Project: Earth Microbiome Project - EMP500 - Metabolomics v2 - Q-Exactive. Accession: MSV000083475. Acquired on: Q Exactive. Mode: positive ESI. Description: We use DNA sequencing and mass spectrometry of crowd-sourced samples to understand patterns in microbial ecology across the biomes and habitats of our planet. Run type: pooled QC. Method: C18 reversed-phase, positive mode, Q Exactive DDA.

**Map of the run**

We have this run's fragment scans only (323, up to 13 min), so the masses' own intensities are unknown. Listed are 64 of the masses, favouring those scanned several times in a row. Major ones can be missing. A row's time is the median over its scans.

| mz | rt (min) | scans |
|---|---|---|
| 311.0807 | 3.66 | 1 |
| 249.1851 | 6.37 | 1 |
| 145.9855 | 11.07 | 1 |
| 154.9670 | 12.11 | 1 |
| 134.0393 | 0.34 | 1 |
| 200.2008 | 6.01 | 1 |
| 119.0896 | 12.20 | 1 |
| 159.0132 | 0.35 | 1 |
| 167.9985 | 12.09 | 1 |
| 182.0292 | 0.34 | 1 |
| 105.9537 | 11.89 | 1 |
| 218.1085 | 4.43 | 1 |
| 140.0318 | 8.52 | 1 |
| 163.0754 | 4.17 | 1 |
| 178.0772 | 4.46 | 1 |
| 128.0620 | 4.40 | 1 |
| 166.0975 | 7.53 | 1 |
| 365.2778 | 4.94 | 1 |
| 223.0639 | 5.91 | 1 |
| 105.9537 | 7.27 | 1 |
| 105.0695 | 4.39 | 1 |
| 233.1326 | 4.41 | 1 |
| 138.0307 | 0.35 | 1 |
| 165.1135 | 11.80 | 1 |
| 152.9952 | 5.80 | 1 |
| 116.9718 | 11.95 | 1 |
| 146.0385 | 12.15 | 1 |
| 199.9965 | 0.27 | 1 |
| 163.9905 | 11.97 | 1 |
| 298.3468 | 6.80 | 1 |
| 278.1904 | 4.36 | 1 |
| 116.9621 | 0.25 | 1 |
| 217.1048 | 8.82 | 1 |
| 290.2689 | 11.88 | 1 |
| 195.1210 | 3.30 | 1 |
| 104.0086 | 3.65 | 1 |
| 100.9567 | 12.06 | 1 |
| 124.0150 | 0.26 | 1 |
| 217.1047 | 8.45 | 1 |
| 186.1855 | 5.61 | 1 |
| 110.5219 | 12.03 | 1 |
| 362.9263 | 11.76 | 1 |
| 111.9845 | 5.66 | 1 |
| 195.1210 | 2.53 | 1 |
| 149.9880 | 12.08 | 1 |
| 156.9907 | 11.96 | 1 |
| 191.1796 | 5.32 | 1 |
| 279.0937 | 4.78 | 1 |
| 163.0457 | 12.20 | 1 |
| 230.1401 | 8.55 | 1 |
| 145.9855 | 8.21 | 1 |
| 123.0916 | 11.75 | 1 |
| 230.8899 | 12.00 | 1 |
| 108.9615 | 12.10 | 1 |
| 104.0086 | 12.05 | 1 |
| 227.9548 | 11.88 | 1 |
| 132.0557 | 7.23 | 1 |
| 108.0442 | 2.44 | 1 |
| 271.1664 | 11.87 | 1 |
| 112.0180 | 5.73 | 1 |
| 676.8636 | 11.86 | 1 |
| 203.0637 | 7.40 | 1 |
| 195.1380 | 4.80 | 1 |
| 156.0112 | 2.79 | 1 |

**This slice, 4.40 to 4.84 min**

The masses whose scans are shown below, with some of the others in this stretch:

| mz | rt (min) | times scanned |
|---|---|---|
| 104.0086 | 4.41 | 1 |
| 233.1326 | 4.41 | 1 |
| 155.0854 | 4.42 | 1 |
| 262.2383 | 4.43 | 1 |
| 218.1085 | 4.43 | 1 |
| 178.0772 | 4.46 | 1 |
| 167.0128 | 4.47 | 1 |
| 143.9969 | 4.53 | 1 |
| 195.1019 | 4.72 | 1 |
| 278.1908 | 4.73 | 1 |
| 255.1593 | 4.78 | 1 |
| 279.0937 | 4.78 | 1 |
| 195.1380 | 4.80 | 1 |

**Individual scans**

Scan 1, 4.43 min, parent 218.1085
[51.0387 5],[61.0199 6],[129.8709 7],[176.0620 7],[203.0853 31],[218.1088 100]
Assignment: Losses from the precursor: C3H6 to 176.0620. Tentative formulas, best first: C12H13FN3+ 0.41. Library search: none.

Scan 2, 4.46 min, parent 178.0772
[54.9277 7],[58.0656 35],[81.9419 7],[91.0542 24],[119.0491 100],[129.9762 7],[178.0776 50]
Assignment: No formula scored well. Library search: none.

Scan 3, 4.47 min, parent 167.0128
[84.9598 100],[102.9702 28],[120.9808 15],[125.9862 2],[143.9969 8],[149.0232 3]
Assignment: Reads as inorganic or metal-containing ion.

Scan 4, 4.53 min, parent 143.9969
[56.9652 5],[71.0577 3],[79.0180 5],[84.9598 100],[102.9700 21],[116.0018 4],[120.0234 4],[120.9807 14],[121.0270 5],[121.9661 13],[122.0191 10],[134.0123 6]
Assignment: Reads as inorganic or metal-containing ion.

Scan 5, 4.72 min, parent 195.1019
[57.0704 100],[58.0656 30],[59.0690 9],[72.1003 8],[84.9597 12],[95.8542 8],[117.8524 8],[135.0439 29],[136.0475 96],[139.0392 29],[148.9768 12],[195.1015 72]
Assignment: Losses from the precursor: C4H8 to 139.0392. Tentative composition C11H15O3+.

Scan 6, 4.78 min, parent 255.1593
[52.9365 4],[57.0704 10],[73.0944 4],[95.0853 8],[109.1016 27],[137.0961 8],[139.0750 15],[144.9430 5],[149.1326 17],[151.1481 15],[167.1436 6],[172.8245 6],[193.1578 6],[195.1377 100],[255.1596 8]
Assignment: Losses from the precursor: C2H4O2 to 195.1377, C6H10O4 to 109.1016. C14H23O4+; most likely C14H22O4 as [M+H]+. No structure assigned.

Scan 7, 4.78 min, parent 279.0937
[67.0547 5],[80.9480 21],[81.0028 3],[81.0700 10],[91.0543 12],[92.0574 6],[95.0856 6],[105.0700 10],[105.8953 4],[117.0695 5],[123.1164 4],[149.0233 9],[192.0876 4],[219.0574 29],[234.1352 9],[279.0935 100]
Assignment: Tentative composition C18H16OP+. This scan alone may not settle the call.

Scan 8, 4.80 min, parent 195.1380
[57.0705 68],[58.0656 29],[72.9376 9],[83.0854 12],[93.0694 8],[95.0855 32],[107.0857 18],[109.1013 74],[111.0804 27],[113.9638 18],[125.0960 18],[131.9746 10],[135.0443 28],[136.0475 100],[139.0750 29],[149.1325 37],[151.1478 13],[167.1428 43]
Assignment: Losses from the precursor: CO to 167.1428, CO2 to 151.1478, CH2O2 to 149.1325, C4H8 to 139.0750. The ion is C12H19O2+.

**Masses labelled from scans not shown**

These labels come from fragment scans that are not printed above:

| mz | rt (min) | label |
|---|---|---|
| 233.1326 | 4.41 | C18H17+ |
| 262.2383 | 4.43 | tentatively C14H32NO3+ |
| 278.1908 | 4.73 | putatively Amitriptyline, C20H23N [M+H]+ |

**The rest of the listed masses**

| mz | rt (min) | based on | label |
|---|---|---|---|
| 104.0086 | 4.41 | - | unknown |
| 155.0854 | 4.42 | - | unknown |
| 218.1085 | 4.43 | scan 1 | unknown |
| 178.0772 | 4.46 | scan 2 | unknown |
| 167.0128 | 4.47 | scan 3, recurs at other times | probably an inorganic or metal-containing ion (perhaps background, or a peak's tail) |
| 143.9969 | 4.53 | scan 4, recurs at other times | probably an inorganic or metal-containing ion (perhaps background, or a peak's tail) |
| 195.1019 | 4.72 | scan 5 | tentatively C11H15O3+ |
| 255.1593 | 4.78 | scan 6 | probably C14H22O4 [M+H]+ |
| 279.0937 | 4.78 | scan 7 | tentatively C18H16OP+ |
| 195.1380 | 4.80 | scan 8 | C12H19O2+ |